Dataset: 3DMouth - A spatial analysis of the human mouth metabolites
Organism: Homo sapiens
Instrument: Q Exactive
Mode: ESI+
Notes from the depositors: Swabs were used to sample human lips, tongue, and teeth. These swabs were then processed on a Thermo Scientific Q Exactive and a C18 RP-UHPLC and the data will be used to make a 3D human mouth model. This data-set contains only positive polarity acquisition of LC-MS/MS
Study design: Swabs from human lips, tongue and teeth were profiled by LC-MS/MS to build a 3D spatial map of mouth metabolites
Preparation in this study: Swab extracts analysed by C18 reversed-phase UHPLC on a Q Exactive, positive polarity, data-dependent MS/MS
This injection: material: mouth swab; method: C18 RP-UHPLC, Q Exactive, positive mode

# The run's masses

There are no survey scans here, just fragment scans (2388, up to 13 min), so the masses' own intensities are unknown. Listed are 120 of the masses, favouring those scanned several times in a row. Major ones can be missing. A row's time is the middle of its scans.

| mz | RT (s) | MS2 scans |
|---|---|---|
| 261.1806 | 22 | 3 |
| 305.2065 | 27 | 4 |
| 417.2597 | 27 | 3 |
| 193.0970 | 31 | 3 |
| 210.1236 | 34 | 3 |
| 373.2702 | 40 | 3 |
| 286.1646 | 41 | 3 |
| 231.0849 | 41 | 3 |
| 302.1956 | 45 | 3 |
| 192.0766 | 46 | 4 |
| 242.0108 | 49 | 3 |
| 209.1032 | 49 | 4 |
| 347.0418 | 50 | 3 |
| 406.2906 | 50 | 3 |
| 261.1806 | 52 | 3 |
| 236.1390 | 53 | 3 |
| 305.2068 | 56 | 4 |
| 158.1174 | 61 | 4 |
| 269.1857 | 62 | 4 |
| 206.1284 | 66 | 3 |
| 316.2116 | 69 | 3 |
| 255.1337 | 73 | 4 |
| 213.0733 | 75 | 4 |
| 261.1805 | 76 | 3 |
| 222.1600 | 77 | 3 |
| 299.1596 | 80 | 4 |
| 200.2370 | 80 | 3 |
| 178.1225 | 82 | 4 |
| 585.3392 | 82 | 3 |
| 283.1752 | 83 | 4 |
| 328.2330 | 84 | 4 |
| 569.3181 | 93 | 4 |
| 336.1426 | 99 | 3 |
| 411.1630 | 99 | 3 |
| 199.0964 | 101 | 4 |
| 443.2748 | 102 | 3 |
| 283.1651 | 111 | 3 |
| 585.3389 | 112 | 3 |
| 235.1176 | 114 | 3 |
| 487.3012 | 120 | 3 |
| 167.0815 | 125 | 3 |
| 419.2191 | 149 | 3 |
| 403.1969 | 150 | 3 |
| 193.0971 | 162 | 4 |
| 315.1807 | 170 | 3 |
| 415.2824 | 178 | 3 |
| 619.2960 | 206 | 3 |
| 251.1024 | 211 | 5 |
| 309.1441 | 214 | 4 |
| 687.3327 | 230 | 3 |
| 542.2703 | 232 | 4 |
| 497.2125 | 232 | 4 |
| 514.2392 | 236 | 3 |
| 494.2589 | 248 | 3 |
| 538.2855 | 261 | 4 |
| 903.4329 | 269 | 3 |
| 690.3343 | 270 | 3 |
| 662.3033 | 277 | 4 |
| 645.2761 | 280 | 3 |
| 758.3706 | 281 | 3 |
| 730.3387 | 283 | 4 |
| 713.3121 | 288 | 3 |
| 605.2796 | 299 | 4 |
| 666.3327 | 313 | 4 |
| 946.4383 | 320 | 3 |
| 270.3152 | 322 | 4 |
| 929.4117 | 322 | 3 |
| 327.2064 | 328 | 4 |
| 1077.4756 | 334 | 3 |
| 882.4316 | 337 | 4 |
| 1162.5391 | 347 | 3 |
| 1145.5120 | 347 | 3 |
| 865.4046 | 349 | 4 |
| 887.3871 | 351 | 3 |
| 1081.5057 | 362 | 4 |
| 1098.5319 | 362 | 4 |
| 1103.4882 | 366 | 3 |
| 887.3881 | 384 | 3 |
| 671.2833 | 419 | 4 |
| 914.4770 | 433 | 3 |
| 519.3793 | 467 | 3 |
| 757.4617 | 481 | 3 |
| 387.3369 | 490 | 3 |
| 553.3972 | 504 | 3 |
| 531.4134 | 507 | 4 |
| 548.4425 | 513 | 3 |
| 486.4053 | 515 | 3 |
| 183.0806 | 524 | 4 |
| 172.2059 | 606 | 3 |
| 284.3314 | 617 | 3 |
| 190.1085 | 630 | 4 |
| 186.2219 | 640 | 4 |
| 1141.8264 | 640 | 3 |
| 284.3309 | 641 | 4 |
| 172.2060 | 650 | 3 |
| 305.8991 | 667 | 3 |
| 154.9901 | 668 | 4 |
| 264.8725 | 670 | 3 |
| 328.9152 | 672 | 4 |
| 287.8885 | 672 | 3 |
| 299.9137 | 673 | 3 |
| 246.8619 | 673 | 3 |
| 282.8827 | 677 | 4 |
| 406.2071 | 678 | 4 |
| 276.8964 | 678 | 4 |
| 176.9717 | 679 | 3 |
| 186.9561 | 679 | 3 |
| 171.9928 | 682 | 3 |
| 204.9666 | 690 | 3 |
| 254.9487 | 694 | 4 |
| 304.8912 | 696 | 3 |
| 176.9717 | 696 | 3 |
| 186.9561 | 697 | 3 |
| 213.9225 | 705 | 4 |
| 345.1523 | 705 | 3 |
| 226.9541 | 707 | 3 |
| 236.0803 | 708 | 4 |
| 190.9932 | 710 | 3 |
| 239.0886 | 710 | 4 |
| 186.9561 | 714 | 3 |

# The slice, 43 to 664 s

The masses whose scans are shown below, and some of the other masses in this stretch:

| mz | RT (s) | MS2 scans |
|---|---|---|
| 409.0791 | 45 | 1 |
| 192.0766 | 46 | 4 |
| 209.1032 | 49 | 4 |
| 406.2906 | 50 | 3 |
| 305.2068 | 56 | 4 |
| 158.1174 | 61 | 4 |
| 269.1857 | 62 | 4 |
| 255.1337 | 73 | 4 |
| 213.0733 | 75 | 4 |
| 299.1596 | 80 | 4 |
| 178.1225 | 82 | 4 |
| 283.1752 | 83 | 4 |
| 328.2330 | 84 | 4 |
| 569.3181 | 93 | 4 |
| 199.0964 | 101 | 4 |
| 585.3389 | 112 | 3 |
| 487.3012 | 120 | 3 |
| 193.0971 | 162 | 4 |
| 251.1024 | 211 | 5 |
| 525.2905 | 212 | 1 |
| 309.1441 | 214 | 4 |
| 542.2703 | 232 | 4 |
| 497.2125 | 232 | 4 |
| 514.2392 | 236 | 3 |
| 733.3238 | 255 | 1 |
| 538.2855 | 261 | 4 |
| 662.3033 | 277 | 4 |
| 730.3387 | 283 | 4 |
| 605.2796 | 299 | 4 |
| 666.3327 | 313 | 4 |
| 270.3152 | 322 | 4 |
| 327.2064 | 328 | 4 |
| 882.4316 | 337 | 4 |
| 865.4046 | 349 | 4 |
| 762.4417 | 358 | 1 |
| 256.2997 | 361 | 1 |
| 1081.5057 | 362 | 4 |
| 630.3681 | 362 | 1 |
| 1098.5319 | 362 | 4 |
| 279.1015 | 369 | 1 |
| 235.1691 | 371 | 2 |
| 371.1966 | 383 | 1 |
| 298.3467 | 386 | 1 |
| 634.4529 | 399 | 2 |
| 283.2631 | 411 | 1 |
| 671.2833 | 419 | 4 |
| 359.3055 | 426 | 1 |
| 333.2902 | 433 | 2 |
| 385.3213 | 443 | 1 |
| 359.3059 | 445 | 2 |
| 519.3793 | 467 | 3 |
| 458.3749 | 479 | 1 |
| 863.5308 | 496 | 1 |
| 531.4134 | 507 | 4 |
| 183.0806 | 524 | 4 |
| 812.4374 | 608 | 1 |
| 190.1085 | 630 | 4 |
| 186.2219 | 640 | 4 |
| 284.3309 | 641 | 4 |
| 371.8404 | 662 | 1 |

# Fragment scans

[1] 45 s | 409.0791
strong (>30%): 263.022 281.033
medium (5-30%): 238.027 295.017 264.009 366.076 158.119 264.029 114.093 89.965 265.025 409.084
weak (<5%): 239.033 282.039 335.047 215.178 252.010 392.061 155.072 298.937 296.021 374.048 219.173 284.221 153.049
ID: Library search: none. No formula scored well. Precursor loses HNCO to 366.076, C6H10O4 to 263.022. By mass alone: 158.119 C8H16NO2+.

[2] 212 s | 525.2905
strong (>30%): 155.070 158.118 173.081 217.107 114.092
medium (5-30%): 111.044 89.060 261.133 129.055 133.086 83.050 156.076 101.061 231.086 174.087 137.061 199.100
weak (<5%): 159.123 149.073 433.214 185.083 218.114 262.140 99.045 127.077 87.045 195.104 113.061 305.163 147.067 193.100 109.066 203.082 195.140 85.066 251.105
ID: Likely formula C24H44O12 ([M+H]+, ion C24H45O12+). Confidence 0.87.
Peaks: 261.133 = C12H21O6+; 231.086 = C10H15O6+; 217.107 = C10H17O5+; 185.083 = C9H13O4+; 137.061 = C8H9O2+; 133.086 = C6H13O3+; 129.055 = C6H9O3+; 111.044 = C6H7O2+; 101.061 = C5H9O2+; 99.045 = C5H7O2+; 89.060 = C4H9O2+; 83.050 = C5H7O+

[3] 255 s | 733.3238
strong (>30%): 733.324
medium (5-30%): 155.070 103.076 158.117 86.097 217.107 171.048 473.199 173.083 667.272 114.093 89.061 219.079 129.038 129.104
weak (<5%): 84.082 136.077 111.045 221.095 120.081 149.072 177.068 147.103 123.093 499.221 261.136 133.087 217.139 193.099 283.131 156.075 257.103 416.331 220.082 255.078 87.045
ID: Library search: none. No formula scored well. By mass alone: 123.093 C7H11N2+, 120.081 C8H10N+, 89.061 C4H9O2+, 87.045 C4H7O2+, 86.097 C5H12N+, 84.082 C5H10N+.

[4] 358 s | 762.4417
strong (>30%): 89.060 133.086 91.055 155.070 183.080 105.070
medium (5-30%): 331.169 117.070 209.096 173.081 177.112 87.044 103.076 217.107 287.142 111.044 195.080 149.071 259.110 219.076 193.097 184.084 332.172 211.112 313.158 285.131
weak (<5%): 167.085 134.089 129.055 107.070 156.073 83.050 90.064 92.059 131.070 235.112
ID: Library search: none. No formula scored well. By mass alone: 89.060 C4H9O2+, 87.044 C4H7O2+.

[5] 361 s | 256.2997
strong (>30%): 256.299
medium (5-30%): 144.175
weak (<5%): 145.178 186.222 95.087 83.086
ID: Composition C17H38N+; not identified further. Confidence 1.00. Likely class: Organonitrogen compounds.
Peaks: 256.299 = C17H38N+ precursor; 186.222 = C12H28N+ (C5H10 lost); 144.175 = C9H22N+ (C8H16 lost)

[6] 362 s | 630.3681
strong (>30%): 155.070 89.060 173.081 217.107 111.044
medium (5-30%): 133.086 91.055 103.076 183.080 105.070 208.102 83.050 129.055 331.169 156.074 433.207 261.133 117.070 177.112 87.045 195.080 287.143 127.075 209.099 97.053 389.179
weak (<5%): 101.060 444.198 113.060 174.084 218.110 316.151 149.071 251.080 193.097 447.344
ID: Likely formula C28H52O14 ([M+NH4]+, ion C28H56NO14+). Confidence 0.99.
Peaks: 331.169 = C23H23O2+; 287.143 = C21H19O+; 261.133 = C12H21O6+; 217.107 = C10H17O5+; 195.080 = C14H11O+; 183.080 = C13H11O+; 177.112 = C8H17O4+; 133.086 = C6H13O3+; 129.055 = C6H9O3+; 127.075 = C7H11O2+; 117.070 = C9H9+; 113.060 = C6H9O2+; 111.044 = C6H7O2+; 105.070 = C8H9+; 103.076 = C5H11O2+; 101.060 = C5H9O2+; 91.055 = C7H7+; 89.060 = C4H9O2+; 87.045 = C4H7O2+; 83.050 = C5H7O+

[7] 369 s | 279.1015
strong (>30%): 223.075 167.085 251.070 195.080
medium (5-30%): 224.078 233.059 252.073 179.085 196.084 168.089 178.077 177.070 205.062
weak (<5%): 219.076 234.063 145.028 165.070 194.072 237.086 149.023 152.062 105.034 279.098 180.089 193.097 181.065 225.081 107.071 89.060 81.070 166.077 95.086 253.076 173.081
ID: Likely formula C18H14O3 ([M+H]+, ion C18H15O3+). Confidence 0.97.
Candidates for C18H14O3 [M+H]+, with the chance of each: 2-ethoxy-3-phenylnaphthalene-1,4-dione, CCOC1=C(c2ccccc2)C(=O)c2ccccc2C1=O 0.34; 2-ethoxy-6-phenylnaphthalene-1,4-dione, CCOC1=CC(=O)c2cc(-c3ccccc3)ccc2C1=O 0.12; 2-(4-ethoxyphenyl)naphthalene-1,4-dione, CCOc1ccc(C2=CC(=O)c3ccccc3C2=O)cc1 0.05; 2-ethoxy-5-phenylnaphthalene-1,4-dione, CCOC1=CC(=O)c2c(cccc2-c2ccccc2)C1=O 0.03; something else 0.46
Peaks: 251.070 = C16H11O3+ (C2H4 lost); 233.059 = C16H9O2+ (C2H6O lost); 223.075 = C15H11O2+ (C3H4O lost); 195.080 = C14H11O+ (C4H4O2 lost); 179.085 = C14H11+ (C4H4O3 lost); 177.070 = C14H9+ (C4H6O3 lost); 167.085 = C13H11+ (C5H4O3 lost)

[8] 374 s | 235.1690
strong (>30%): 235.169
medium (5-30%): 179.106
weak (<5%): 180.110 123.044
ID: 3,5-Ditert-butyl-4-hydroxybenzaldehyde, CC(C)(C)c1cc(C=O)cc(C(C)(C)C)c1O; C15H22O2, [M+H]+. No standard was run. Confidence 0.91.
Candidates for C15H22O2 [M+H]+, with the chance of each: 3,5-Ditert-butyl-4-hydroxybenzaldehyde, CC(C)(C)c1cc(C=O)cc(C(C)(C)C)c1O 0.91; 3,5-Di-tert-butylsalicylaldehyde, CC(C)(C)c1cc(C=O)c(O)c(C(C)(C)C)c1 0.05; something else 0.04
Peaks: 235.169 = C15H23O2+ precursor; 179.106 = C11H15O2+ from *c1cc(C=O)cc(C(C)(C)C)c1O; 123.044 = C7H7O2+ (C8H16 lost)

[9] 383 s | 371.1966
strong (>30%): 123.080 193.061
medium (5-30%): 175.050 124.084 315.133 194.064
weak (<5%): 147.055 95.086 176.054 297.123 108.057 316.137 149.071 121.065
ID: Likely formula C21H26N2O4 ([M+H]+, ion C21H27N2O4+). Confidence 0.92. Likely class: Benzene and substituted derivatives.
Peaks: 315.133 = C17H19N2O4+ (C4H8 lost); 193.061 = C9H9N2O3+ (C12H18O lost); 175.050 = C9H7N2O2+ (C12H20O2 lost); 123.080 = C8H11O+

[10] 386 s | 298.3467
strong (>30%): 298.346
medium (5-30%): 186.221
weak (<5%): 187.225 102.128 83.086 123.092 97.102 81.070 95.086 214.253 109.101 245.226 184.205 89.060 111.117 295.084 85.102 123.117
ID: Composition C20H44N+; not identified further. Confidence 0.97. Likely class: Organonitrogen compounds.
Peaks: 298.346 = C20H44N+ precursor; 186.221 = C12H28N+ (C8H16 lost); 102.128 = C6H16N+ (C14H28 lost); 97.102 = C7H13+; 83.086 = C6H11+

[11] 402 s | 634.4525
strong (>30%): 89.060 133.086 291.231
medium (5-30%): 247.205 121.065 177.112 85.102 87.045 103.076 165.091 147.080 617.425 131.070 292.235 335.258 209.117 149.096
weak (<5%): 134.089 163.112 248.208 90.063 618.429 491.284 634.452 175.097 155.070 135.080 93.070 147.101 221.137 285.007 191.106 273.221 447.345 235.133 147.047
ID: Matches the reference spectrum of Nonoxynol-9. Formula C33H60O10, ion [M+NH4]+, structure CCCCCCCCCc1ccc(OCCOCCOCCOCCOCCOCCOCCOCCOCCO)cc1. Class: Benzenoids / Phenol ethers.
Peaks: 634.452 = C33H64NO10+ precursor; 617.425 = C33H61O10+ (NH3 lost); 491.284 = C24H43O10+ from *c1ccc(OCCOCCOCCOCCOCCOCCOCCOCCOCCO)cc1; 335.258 = C21H35O3+ from *CCOCCOCCOc1ccc(CCCCCCCCC)cc1; 291.231 = C19H31O2+ from *CCOCCOc1ccc(CCCCCCCCC)cc1; 273.221 = C19H29O+; 247.205 = C17H27O+ from *CCOc1ccc(CCCCCCCCC)cc1; 221.137 = C10H21O5+ from *CCOCCOCCOCCOCCO; 209.117 = C12H17O3+; 191.106 = C12H15O2+; 177.112 = C8H17O4+ from *CCOCCOCCOCCO; 175.097 = C8H15O4+; 165.091 = C10H13O2+; 163.112 = C11H15O+; 149.096 = C10H13O+; 147.080 = C10H11O+; 135.080 = C9H11O+; 133.086 = C6H13O3+ from *CCOCCOCCO; 131.070 = C6H11O3+; 121.065 = C8H9O+; 93.070 = C7H9+; 89.060 = C4H9O2+ from *CCOCCO; 87.045 = C4H7O2+; 85.102 = C6H13+ from *CCCCCC

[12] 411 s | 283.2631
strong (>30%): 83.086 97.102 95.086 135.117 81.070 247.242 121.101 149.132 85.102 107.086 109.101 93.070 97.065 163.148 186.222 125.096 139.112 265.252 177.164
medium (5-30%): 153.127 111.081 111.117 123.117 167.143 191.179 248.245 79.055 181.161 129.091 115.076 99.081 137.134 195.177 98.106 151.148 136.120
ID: Composition C18H35O2+; not identified further. Confidence 1.00.
Peaks: 265.252 = C18H33O+ (H2O lost); 247.242 = C18H31+ (2 H2O lost); 167.143 = C11H19O+ (C7H16O lost); 153.127 = C10H17O+ (C8H18O lost); 151.148 = C11H19+ (C7H16O2 lost); 149.132 = C11H17+; 139.112 = C9H15O+ (C9H20O lost); 137.134 = C10H17+ (C8H18O2 lost); 135.117 = C10H15+; 129.091 = C7H13O2+ (C11H22 lost); 125.096 = C8H13O+ (C10H22O lost); 123.117 = C9H15+ (C9H20O2 lost); 121.101 = C9H13+; 115.076 = C6H11O2+ (C12H24 lost); 111.117 = C8H15+ (C10H20O2 lost); 111.081 = C7H11O+ (C11H24O lost); 109.101 = C8H13+ (C10H22O2 lost); 107.086 = C8H11+; 99.081 = C6H11O+ (C12H24O lost); 97.102 = C7H13+ (C11H22O2 lost); 97.065 = C6H9O+ (C12H26O lost); 95.086 = C7H11+ (C11H24O2 lost); 93.070 = C7H9+; 85.102 = C6H13+ (C12H22O2 lost); 83.086 = C6H11+; 81.070 = C6H9+; 79.055 = C6H7+

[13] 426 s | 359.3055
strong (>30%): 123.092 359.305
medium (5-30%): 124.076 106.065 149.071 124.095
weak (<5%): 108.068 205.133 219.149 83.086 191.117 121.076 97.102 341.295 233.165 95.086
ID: Likely formula C23H38N2O ([M+H]+, ion C23H39N2O+). Confidence 0.98. Likely class: Benzene and substituted derivatives.
Peaks: 359.305 = C23H39N2O+ precursor; 149.071 = C8H9N2O+; 124.076 = C7H10NO+; 123.092 = C7H11N2+; 106.065 = C7H8N+

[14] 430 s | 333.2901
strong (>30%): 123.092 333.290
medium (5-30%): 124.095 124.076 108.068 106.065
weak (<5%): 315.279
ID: Likely formula C21H36N2O ([M+H]+, ion C21H37N2O+). Confidence 1.00. Likely class: Benzene and substituted derivatives.
Candidates for C21H36N2O [M+H]+, with the chance of each: N-(3-amino-4-methylphenyl)tetradecanamide, CCCCCCCCCCCCCC(=O)Nc1ccc(C)c(N)c1 0.15; CCCCCCCCCCCCCC(=O)Nc1cc(N)ccc1C (in silico) 0.03; something else 0.82
Peaks: 333.290 = C21H37N2O+ precursor; 124.076 = C7H10NO+; 123.092 = C7H11N2+; 106.065 = C7H8N+

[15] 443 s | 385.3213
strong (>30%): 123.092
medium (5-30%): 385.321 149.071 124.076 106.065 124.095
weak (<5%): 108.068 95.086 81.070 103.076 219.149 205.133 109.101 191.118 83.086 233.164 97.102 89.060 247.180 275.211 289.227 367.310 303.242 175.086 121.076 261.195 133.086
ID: Likely formula C25H40N2O ([M+H]+, ion C25H41N2O+). Confidence 0.96.
Peaks: 385.321 = C25H41N2O+ precursor; 149.071 = C8H9N2O+; 124.076 = C7H10NO+; 123.092 = C7H11N2+; 106.065 = C7H8N+

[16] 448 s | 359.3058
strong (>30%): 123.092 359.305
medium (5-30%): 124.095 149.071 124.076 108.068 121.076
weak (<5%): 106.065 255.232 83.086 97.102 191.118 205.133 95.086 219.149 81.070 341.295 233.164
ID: Likely formula C23H38N2O ([M+H]+, ion C23H39N2O+). Confidence 0.98. Likely class: Benzene and substituted derivatives.
Peaks: 359.305 = C23H39N2O+ precursor; 149.071 = C8H9N2O+; 124.076 = C7H10NO+; 123.092 = C7H11N2+; 121.076 = C7H9N2+; 106.065 = C7H8N+

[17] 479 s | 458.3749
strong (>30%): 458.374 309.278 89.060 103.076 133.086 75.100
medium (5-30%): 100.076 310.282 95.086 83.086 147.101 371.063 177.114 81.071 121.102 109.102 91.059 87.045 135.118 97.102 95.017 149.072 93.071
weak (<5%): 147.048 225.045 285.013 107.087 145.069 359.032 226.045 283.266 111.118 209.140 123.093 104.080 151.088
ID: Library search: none. No formula scored well. By mass alone: 135.118 C10H15+, 121.102 C9H13+, 109.102 C8H13+, 97.102 C7H13+, 93.071 C7H9+, 89.060 C4H9O2+, 87.045 C4H7O2+, 83.086 C6H11+, 81.071 C6H9+.

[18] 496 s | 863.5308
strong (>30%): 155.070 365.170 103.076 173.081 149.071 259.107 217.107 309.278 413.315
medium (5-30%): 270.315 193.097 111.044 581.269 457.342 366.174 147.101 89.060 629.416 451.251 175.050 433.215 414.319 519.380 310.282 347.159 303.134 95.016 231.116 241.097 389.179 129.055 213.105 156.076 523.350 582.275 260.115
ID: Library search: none. No formula scored well. By mass alone: 89.060 C4H9O2+.

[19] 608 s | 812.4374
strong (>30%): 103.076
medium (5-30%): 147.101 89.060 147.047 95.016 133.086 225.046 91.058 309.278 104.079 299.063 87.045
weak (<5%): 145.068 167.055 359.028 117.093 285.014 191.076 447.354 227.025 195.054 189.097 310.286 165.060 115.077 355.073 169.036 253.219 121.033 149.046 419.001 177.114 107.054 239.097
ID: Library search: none. No formula scored well. By mass alone: 89.060 C4H9O2+, 87.045 C4H7O2+.

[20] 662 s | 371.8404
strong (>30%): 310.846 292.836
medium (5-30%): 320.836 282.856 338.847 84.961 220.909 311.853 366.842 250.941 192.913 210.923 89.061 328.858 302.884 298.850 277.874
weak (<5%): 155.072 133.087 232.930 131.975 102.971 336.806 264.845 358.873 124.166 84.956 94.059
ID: Ion formula probably C9H4BrKNO4S2+.

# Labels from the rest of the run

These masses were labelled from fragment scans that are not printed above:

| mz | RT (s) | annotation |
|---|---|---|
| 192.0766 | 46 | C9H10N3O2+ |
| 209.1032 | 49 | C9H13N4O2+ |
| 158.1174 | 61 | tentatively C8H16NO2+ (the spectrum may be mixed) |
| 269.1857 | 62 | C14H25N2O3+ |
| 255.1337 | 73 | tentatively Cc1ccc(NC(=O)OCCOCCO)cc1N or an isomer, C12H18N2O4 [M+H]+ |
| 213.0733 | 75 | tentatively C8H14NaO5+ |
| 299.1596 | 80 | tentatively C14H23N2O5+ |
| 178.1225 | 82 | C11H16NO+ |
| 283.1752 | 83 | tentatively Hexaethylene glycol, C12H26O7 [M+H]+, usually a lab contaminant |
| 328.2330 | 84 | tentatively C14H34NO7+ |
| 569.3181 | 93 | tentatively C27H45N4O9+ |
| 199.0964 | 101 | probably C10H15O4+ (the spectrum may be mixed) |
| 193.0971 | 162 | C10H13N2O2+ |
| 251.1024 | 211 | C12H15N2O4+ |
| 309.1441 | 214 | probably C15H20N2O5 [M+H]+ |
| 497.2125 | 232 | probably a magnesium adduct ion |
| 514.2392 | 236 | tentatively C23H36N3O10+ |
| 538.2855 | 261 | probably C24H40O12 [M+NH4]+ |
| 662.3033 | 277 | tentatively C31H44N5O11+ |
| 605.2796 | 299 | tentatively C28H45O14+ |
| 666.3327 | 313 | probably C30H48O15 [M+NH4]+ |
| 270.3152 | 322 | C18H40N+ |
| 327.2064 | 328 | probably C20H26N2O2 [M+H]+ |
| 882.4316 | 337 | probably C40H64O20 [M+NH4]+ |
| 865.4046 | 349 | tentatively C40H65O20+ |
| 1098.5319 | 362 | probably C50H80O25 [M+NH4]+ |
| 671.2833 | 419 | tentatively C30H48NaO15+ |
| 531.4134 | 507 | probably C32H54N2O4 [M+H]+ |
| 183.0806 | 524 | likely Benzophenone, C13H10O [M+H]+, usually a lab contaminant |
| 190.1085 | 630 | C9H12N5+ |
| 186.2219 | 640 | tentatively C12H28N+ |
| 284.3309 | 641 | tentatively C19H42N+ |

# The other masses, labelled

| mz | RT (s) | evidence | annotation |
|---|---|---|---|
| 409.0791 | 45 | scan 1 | unlabelled |
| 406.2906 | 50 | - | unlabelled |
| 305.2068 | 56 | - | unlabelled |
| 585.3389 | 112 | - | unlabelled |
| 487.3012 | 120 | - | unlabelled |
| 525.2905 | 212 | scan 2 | probably C24H44O12 [M+H]+ |
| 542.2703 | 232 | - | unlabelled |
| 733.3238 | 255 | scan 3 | unlabelled |
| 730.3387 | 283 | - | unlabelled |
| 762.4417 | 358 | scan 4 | unlabelled |
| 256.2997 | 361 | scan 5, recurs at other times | C17H38N+ (perhaps background, or a peak's tail) |
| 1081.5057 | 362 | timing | probably [M+H]+ of the molecule that gives 1098.5319 (C50H80O25) |
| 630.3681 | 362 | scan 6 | probably C28H52O14 [M+NH4]+ |
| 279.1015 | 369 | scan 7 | probably C18H14O3 [M+H]+ |
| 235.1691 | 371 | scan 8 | 3,5-Ditert-butyl-4-hydroxybenzaldehyde, C15H22O2 [M+H]+, usually a lab contaminant |
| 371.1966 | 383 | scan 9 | probably C21H26N2O4 [M+H]+ |
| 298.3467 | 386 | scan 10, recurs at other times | C20H44N+ (perhaps background, or a peak's tail) |
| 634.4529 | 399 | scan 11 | putatively Nonoxynol-9, C33H60O10 [M+NH4]+, usually a lab contaminant |
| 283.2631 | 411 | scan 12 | C18H35O2+ |
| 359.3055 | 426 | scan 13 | probably C23H38N2O [M+H]+ |
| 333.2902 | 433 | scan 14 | probably C21H36N2O [M+H]+ |
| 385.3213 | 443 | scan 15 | probably C25H40N2O [M+H]+ |
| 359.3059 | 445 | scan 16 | probably C23H38N2O [M+H]+ |
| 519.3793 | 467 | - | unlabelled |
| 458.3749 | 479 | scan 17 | unlabelled |
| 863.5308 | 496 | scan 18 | unlabelled |
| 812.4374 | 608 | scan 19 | unlabelled |
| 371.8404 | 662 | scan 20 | tentatively C9H4BrKNO4S2+ |

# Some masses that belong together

- At 362 s, 2 masses probably come from one molecule, C50H80O25: 1098.5319 [M+NH4]+ and 1081.5057 [M+H]+.